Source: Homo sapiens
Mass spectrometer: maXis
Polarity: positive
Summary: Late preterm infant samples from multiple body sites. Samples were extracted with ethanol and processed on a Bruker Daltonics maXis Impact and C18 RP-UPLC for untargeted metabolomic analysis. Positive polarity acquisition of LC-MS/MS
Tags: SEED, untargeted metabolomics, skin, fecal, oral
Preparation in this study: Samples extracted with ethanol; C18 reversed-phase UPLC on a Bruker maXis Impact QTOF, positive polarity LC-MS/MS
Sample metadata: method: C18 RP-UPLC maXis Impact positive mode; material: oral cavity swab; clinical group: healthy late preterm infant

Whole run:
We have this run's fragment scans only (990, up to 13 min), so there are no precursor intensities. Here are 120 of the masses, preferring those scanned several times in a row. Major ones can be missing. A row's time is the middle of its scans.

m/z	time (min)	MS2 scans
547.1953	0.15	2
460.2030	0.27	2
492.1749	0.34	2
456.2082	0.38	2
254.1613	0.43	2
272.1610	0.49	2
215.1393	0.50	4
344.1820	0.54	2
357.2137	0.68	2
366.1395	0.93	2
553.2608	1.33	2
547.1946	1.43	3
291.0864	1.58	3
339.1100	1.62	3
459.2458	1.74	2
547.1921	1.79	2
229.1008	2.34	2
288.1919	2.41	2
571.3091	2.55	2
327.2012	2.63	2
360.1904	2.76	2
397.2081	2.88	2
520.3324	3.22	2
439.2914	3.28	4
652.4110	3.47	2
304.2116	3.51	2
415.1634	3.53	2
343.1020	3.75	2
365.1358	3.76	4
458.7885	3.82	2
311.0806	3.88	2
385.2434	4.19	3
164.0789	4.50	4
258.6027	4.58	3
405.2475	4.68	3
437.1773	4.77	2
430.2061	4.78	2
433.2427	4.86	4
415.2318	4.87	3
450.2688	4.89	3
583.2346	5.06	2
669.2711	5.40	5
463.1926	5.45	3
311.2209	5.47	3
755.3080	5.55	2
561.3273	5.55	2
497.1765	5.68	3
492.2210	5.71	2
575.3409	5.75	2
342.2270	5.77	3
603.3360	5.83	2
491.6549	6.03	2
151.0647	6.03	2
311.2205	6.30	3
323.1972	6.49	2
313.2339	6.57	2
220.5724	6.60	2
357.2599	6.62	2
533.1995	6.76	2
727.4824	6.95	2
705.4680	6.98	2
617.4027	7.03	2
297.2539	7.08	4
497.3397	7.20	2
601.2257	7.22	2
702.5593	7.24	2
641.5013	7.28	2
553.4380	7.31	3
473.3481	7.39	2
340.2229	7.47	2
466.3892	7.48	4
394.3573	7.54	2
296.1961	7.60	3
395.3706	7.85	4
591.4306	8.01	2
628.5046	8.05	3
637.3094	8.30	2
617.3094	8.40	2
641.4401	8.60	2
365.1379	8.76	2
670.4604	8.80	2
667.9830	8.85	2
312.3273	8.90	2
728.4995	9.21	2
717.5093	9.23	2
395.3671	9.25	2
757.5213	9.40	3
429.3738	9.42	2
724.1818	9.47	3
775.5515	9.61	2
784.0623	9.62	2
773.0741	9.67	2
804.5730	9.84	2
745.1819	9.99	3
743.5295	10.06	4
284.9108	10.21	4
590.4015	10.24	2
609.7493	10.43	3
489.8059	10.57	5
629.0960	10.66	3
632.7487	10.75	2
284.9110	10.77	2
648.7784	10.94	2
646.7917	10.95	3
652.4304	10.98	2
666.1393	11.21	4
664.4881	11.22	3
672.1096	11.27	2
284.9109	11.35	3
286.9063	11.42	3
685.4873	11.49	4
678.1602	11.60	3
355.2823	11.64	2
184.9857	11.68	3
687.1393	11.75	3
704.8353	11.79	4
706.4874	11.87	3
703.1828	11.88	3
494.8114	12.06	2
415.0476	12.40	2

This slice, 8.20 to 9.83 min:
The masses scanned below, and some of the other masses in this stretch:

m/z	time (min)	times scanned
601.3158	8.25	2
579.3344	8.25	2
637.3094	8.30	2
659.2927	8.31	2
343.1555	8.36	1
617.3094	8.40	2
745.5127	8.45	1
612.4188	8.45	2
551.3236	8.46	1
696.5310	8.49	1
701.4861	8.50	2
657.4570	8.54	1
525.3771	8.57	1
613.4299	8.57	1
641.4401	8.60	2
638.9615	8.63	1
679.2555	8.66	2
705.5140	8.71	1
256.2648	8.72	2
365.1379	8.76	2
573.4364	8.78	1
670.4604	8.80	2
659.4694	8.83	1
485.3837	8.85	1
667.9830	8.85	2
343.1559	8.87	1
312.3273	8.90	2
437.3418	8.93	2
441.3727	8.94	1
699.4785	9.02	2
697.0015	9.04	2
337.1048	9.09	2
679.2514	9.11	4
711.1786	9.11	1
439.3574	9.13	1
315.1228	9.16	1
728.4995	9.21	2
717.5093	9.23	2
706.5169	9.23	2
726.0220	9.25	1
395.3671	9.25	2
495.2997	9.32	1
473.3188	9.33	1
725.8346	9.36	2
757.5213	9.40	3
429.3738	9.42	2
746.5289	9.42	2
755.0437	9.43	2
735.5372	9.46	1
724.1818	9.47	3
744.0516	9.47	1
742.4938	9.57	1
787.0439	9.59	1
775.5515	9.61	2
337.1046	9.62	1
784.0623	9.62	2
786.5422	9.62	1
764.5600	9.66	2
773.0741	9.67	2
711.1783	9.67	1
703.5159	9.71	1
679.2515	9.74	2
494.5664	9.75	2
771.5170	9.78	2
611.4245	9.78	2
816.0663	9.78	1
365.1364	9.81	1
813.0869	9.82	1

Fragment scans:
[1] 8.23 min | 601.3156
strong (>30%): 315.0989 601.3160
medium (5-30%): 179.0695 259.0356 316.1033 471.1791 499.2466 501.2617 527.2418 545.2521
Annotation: C28H51NaO10P+; most likely C28H51O10P as [M+Na]+. No structure assigned. This scan alone may not settle the call. Confidence 0.71.
Fragment ions:
- 601.3160 C28H51NaO10P+ precursor
- 545.2521 C24H43NaO10P+
- 527.2418 C24H41NaO9P+
- 471.1791 C20H33NaO9P+

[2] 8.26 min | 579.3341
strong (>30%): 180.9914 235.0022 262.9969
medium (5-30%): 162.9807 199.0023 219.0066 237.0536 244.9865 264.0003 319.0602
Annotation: Elutes with scan 1, and the two masses fit one molecule, C28H51O10P, as [M+Na]+ there and [M+H]+ here. So this ion is probably C28H52O10P+.
Ranked candidates for C28H51O10P [M+H]+:
- 10% CCCCOC(=O)CC(C(=O)OCCCC)P(=O)(OCCCC)C(CC(=O)OCCCC)C(=O)OCCCC (in silico)
- 90% other
Fragment ions:
- 244.9865 C8H6O7P+
- 219.0066 C7H8O6P+
- 180.9914 C4H6O6P+
- 162.9807 C4H4O5P+

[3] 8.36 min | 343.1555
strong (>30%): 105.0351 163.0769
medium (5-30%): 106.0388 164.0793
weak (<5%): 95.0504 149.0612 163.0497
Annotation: C20H23O5+; most likely C20H22O5 as [M+H]+. No structure assigned. Confidence 0.83. Likely class: Benzene and substituted derivatives. This scan alone may not settle the call.
Fragment ions:
- 163.0769 C10H11O2+
- 95.0504 C6H7O+

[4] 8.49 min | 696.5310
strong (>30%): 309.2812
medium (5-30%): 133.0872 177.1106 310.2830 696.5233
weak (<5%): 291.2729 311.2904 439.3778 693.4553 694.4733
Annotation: Tentative composition C36H74NO11+. Another ion of the same compound would help confirm this. Confidence 0.58.
Fragment ions:
- 696.5233 C36H74NO11+ precursor
- 309.2812 C20H37O2+
- 133.0872 C6H13O3+

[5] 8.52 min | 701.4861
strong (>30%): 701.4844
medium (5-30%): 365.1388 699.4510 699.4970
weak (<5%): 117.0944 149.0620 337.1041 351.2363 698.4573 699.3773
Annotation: Tentative composition C36H70NaO11+. This scan alone may not settle the call.

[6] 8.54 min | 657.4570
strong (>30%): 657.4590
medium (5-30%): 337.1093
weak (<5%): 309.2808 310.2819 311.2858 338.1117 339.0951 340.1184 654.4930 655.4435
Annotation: Composition C34H66NaO10+; not identified further. Another ion of the same compound would help confirm this.

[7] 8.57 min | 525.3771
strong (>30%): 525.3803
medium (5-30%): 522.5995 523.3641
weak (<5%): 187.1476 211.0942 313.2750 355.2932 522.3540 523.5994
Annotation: C28H54NaO7+; most likely C28H54O7 as [M+Na]+. No structure assigned.

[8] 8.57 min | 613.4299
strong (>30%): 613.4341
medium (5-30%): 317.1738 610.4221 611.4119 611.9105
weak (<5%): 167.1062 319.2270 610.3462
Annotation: Tentative composition C32H62NaO9+. Another ion of the same compound would help confirm this.

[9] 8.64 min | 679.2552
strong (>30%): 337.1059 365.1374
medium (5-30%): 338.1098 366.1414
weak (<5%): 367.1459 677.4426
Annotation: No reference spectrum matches. Formula candidates: C28H43N2O17+, score 0.09.

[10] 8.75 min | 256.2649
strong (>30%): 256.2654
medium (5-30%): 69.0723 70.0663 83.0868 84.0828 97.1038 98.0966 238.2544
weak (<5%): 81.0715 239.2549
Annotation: C16H34NO+; most likely C16H33NO as [M+H]+. No structure assigned. This scan alone may not settle the call. Confidence 0.71.
Fragment ions:
- 256.2654 C16H34NO+ precursor
- 238.2544 C16H32N+
- 98.0966 C6H12N+
- 83.0868 C6H11+
- 70.0663 C4H8N+

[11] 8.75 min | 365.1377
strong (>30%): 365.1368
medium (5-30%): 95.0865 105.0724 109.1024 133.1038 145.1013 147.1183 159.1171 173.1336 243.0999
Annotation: Tentative composition C22H21O5+. Confidence 0.68.
Fragment ions:
- 365.1368 C22H21O5+ precursor
- 159.1171 C12H15+
- 147.1183 C11H15+
- 145.1013 C11H13+
- 109.1024 C8H13+
- 95.0865 C7H11+

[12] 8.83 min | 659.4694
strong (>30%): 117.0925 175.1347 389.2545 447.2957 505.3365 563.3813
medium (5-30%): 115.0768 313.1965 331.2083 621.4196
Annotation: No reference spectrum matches. No confident formula. Low-mass fragments fit 117.0925 C6H13O2+, 115.0768 C6H11O2+.

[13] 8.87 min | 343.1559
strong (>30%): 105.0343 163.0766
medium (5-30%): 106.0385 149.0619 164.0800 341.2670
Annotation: Tentatively Di(propylene glycol) dibenzoate, CC(COCC(C)OC(=O)c1ccccc1)OC(=O)c1ccccc1 (C20H22O5, [M+H]+). Confidence 0.60. Likely class: Benzene and substituted derivatives.
Ranked candidates for C20H22O5 [M+H]+:
- 60% Di(propylene glycol) dibenzoate, CC(COCC(C)OC(=O)c1ccccc1)OC(=O)c1ccccc1
- 11% 2-(2-benzoyloxypropoxy)propyl benzoate, CC(COC(=O)c1ccccc1)OCC(C)OC(=O)c1ccccc1
- 10% 3-(3-benzoyloxypropoxy)propyl benzoate, O=C(OCCCOCCCOC(=O)c1ccccc1)c1ccccc1
- 9% 2-(1-benzoyloxypropan-2-yloxy)propyl benzoate, CC(COC(=O)c1ccccc1)OC(C)COC(=O)c1ccccc1
- 10% other
Fragment ions:
- 163.0766 C10H11O2+
- 105.0343 C7H5O+

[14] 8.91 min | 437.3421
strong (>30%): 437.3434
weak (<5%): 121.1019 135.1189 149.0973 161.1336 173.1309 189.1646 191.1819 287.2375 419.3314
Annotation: C30H45O2+; most likely C30H44O2 as [M+H]+. No structure assigned. Confidence 0.74. Likely class: Prenol lipids.
Ranked candidates for C30H44O2 [M+H]+:
- 7% CC1CCC2(C)CCC3(C)C(=CC(=O)C4C5(C)C=CC(=O)C(C)(C)C5CCC43C)C2C1C (in silico)
- 5% CC1(C)CCC2(C)CCC3(C)C(=CC(=O)C4C5(C)C=CC(=O)C(C)(C)C5CCC43C)C2C1 (in silico)
- 88% other
Fragment ions:
- 437.3434 C30H45O2+ precursor
- 419.3314 C30H43O+
- 287.2375 C20H31O+
- 189.1646 C14H21+
- 161.1336 C12H17+
- 149.0973 C10H13O+
- 121.1019 C9H13+

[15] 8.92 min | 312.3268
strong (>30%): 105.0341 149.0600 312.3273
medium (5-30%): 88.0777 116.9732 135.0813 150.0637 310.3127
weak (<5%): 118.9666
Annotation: Composition C20H42NO+; not identified further. This scan alone may not settle the call.

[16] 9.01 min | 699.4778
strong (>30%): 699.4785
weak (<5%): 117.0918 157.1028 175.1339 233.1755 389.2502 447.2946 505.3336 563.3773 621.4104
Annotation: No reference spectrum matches. No confident formula. Low-mass fragments fit 157.1028 C12H13+, 117.0918 C6H13O2+.

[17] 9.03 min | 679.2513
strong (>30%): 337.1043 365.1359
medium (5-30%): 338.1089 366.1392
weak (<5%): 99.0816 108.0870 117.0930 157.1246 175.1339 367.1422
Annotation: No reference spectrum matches. Formula candidates: C38H40NaO10+, score 0.19.

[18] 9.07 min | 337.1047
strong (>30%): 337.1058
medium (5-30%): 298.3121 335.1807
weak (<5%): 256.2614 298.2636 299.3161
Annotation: Tentative composition C18H18NaO5+. This scan alone may not settle the call.

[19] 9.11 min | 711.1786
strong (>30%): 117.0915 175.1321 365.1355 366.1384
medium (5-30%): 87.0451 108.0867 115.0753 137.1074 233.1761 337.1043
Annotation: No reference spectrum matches. No confident formula. Low-mass fragments fit 137.1074 C8H13N2+, 87.0451 C4H7O2+.

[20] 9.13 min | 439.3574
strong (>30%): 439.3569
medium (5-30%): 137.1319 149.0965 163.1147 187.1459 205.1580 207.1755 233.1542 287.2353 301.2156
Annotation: C30H47O2+; most likely C30H46O2 as [M+H]+. No structure assigned. Confidence 0.71. Likely class: Prenol lipids.
Ranked candidates for C30H46O2 [M+H]+:
- 10% CC1CCC2(C)CCC3(C)C(=CC(=O)C4C5(C)CCC(=O)C(C)(C)C5CCC43C)C2C1C
- 10% Olean-12-ene-3,11-dione, CC1(C)CCC2(C)CCC3(C)C(=CC(=O)C4C5(C)CCC(=O)C(C)(C)C5CCC43C)C2C1
- 7% CC1(CO)CCC2(C)CCC3(C)C(=CC(=O)C4C5(C)CC=CC(C)(C)C5CCC43C)C2C1
- 73% other
Fragment ions:
- 439.3569 C30H47O2+ precursor
- 301.2156 C20H29O2+
- 233.1542 C15H21O2+
- 207.1755 C14H23O+
- 205.1580 C14H21O+
- 149.0965 C10H13O+
- 137.1319 C10H17+

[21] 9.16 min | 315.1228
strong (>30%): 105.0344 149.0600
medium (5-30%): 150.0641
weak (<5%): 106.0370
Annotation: Likely Diethylene glycol dibenzoate, O=C(OCCOCCOC(=O)c1ccccc1)c1ccccc1 or a close isomer (C18H18O5, [M+H]+). Confidence 0.89.
Ranked candidates for C18H18O5 [M+H]+:
- 42% Diethylene glycol dibenzoate, O=C(OCCOCCOC(=O)c1ccccc1)c1ccccc1
- 58% other
Fragment ions:
- 149.0600 C9H9O2+
- 105.0344 C7H5O+

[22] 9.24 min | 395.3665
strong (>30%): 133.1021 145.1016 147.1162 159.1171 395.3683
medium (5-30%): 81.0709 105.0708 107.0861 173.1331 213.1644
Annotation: Tentative composition C29H47+. Confidence 0.88. Likely class: Steroids and steroid derivatives.
Ranked candidates:
- 19% Ikshusterol, CCC(CCC(C)C1CCC2C3C(O)C=C4CC(O)CCC4(C)C3CCC12C)C(C)C as [M+H-2H2O]+
- 4% Stigmast-4-ene-3,6-diol, CCC(CCC(C)C1CCC2C3CC(O)C4=CC(O)CCC4(C)C3CCC12C)C(C)C as [M+H-2H2O]+
- 4% CCC(CCC(C)C1CCC2C3C=CC4=CC=CCC4(C)C3CCC12C)C(C)C as [M+H]+
- 73% other
Fragment ions:
- 395.3683 C29H47+ precursor
- 213.1644 C16H21+
- 173.1331 C13H17+
- 159.1171 C12H15+
- 147.1162 C11H15+
- 145.1016 C11H13+
- 133.1021 C10H13+
- 107.0861 C8H11+
- 105.0708 C8H9+
- 81.0709 C6H9+

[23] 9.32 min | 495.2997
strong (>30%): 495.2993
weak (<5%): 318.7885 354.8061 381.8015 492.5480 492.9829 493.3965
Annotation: Composition C29H45NaO3P+; not identified further. Another ion of the same compound would help confirm this.

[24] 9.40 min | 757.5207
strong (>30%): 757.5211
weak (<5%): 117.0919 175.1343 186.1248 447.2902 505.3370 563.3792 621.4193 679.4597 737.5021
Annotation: Tentative composition C42H75N2NaO6P+. Another ion of the same compound would help confirm this. Confidence 0.77.
Fragment ions:
- 757.5211 C42H75N2NaO6P+ precursor
- 621.4193 C35H60NO6P+•
- 563.3792 C32H54NO5P+•
- 505.3370 C23H51N2NaO6P+
- 186.1248 C11H17NNa+
- 175.1343 C9H19O3+
- 117.0919 C6H13O2+

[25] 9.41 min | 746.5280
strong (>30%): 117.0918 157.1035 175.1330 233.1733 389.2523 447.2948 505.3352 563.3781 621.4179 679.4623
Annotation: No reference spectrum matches. No confident formula. Low-mass fragments fit 117.0918 C6H13O2+.

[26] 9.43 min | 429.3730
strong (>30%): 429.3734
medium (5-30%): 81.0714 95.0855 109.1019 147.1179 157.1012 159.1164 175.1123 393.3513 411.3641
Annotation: Tentatively CCC(CCC(C)C1CCC2C3C(=O)C=C4CC(O)CCC4(C)C3CCC12C)C(C)C or a related isomer (C29H48O2, [M+H]+). Confidence 0.51. Likely class: Steroids and steroid derivatives.
Ranked candidates for C29H48O2 [M+H]+:
- 24% CCC(CCC(C)C1CCC2C3C(=O)C=C4CC(O)CCC4(C)C3CCC12C)C(C)C
- 10% 6alpha-hydroxystigmast-4-en-3-one, CCC(CCC(C)C1CCC2C3CC(O)C4=CC(=O)CCC4(C)C3CCC12C)C(C)C
- 5% CCC(CCC(C)C1CCC2C3C(C=O)=C4CC(O)CCC4(C)C3CCC12C)C(C)C
- 61% other
Fragment ions:
- 429.3734 C29H49O2+ precursor
- 411.3641 C29H47O+
- 393.3513 C29H45+
- 175.1123 C12H15O+
- 159.1164 C12H15+
- 157.1012 C12H13+
- 147.1179 C11H15+
- 109.1019 C8H13+
- 95.0855 C7H11+

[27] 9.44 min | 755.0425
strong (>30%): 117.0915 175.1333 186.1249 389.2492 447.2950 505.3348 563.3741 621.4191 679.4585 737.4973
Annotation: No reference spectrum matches. No confident formula.

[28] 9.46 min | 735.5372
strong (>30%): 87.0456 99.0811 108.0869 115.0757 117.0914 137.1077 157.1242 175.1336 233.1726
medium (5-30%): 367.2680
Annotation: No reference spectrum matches. No confident formula. Low-mass fragments fit 137.1077 C8H13N2+.

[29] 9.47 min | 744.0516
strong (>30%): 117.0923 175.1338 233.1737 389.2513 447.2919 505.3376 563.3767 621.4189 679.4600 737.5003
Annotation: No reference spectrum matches. No confident formula. Low-mass fragments fit 117.0923 C6H13O2+.

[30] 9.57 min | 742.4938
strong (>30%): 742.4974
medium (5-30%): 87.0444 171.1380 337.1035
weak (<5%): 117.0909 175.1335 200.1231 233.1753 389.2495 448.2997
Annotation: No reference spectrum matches. No confident formula. Low-mass fragments fit 87.0444 C4H7O2+.

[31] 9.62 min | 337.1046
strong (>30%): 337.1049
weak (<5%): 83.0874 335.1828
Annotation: Tentative composition C18H18NaO5+. This scan alone may not settle the call.

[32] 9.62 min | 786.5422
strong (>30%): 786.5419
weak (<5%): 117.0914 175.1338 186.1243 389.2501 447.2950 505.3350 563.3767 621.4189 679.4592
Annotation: Probably PC O-36:6, C44H78NO7P, as [M+Na]+. Another ion of the same compound would help confirm this. Confidence 0.75.
Fragment ions:
- 786.5419 C44H78NNaO7P+ precursor
- 175.1338 C9H19O3+
- 117.0914 C6H13O2+

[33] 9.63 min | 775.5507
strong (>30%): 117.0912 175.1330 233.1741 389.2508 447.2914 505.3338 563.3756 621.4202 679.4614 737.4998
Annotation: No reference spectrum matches. No confident formula.

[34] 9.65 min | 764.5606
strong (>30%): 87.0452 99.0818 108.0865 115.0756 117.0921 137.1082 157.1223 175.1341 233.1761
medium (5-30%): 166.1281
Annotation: Comes out with scan 32, and the two masses fit one molecule, C44H78NO7P, as [M+Na]+ there and [M+H]+ here. Probably PC O-36:6, C44H78NO7P, as [M+H]+. This scan alone may not settle the call. Confidence 0.73.
Fragment ions:
- 233.1761 C12H25O4+
- 175.1341 C9H19O3+
- 157.1223 C9H17O2+
- 117.0921 C6H13O2+
- 115.0756 C6H11O2+
- 99.0818 C6H11O+
- 87.0452 C4H7O2+

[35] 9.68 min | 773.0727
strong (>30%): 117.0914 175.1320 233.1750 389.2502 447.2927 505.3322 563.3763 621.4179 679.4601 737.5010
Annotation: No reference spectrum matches. No confident formula.

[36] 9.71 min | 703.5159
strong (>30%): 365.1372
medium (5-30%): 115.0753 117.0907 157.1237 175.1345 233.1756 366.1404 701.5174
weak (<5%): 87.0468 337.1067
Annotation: Tentative composition C40H72NaO8+. Another ion of the same compound would help confirm this.

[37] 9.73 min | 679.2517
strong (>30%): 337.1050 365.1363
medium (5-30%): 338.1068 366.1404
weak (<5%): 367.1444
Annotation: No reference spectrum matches. Formula candidates: C33H44O13P+, score 0.21.

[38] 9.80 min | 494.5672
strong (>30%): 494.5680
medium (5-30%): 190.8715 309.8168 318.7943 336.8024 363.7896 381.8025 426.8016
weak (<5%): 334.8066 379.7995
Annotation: Reads as inorganic or metal-containing ion. Confidence 0.80.

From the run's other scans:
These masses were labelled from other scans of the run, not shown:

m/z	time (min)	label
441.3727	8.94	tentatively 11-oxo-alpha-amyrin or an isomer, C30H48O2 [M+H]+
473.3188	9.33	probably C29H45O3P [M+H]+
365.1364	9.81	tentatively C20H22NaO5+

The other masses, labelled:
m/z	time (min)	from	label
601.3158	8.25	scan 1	probably C28H51O10P [M+Na]+
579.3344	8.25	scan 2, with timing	probably [M+H]+ of the molecule that gives 601.3158 (C28H51O10P)
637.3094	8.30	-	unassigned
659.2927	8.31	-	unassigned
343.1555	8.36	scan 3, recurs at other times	probably C20H22O5 [M+H]+ (perhaps background, or a peak's tail)
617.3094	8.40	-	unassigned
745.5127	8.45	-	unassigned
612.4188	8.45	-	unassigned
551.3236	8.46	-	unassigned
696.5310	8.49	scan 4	tentatively C36H74NO11+
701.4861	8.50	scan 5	tentatively C36H70NaO11+
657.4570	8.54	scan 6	probably C34H66NaO10+
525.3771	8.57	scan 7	probably C28H54O7 [M+Na]+
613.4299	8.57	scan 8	tentatively C32H62NaO9+
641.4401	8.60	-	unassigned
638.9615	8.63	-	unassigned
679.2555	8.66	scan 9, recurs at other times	unassigned (perhaps background, or a peak's tail)
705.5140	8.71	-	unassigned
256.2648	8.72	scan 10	probably C16H33NO [M+H]+
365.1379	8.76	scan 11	tentatively C22H21O5+
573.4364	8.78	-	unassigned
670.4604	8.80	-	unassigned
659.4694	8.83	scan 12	unassigned
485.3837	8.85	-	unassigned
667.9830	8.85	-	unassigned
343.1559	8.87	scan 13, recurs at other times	tentatively Di(propylene glycol) dibenzoate, C20H22O5 [M+H]+, usually a lab contaminant (perhaps background, or a peak's tail)
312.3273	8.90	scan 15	probably C20H42NO+
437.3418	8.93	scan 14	probably C30H44O2 [M+H]+
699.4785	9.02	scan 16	unassigned
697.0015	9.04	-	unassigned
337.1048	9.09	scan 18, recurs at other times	tentatively C18H18NaO5+ (perhaps background, or a peak's tail)
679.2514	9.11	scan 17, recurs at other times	unassigned (perhaps background, or a peak's tail)
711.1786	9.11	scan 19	unassigned
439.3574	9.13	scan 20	probably C30H46O2 [M+H]+
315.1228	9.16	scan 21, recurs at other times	likely Diethylene glycol dibenzoate or an isomer, C18H18O5 [M+H]+, usually a lab contaminant (perhaps background, or a peak's tail)
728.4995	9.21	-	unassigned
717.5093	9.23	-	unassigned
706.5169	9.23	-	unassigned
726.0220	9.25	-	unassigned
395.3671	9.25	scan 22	tentatively C29H47+
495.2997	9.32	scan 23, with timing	probably [M+Na]+ of the molecule that gives 473.3188 (C29H45O3P)
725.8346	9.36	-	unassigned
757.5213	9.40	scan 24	tentatively C42H75N2NaO6P+
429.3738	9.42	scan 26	tentatively CCC(CCC(C)C1CCC2C3C(=O)C=C4CC(O)CCC4(C)C3CCC12C)C(C)C or an isomer, C29H48O2 [M+H]+
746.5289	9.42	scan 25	unassigned
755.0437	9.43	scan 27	unassigned
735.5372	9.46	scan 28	unassigned
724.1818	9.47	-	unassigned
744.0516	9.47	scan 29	unassigned
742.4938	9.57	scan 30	unassigned
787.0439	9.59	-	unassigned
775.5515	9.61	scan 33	unassigned
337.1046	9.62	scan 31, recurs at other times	tentatively C18H18NaO5+ (perhaps background, or a peak's tail)
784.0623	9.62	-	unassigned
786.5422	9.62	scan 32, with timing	probably [M+Na]+ of the molecule that gives 764.5600 (likely PC O-36:6)
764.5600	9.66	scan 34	likely PC O-36:6, C44H78NO7P [M+H]+
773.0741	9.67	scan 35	unassigned
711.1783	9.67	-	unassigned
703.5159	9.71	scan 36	tentatively C40H72NaO8+
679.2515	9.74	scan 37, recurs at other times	unassigned (perhaps background, or a peak's tail)
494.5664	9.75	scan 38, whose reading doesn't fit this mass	unassigned
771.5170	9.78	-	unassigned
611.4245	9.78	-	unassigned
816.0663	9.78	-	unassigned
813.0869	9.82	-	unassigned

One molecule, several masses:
- At 8.25 min, 2 masses probably come from one molecule, C28H51O10P: 601.3158 [M+Na]+ and 579.3344 [M+H]+.
- At 9.33 min, 2 masses probably come from one molecule, C29H45O3P: 473.3188 [M+H]+ and 495.2997 [M+Na]+.
- At 9.66 min, 2 masses probably come from one molecule, likely PC O-36:6 (C44H78NO7P): 764.5600 [M+H]+ and 786.5422 [M+Na]+.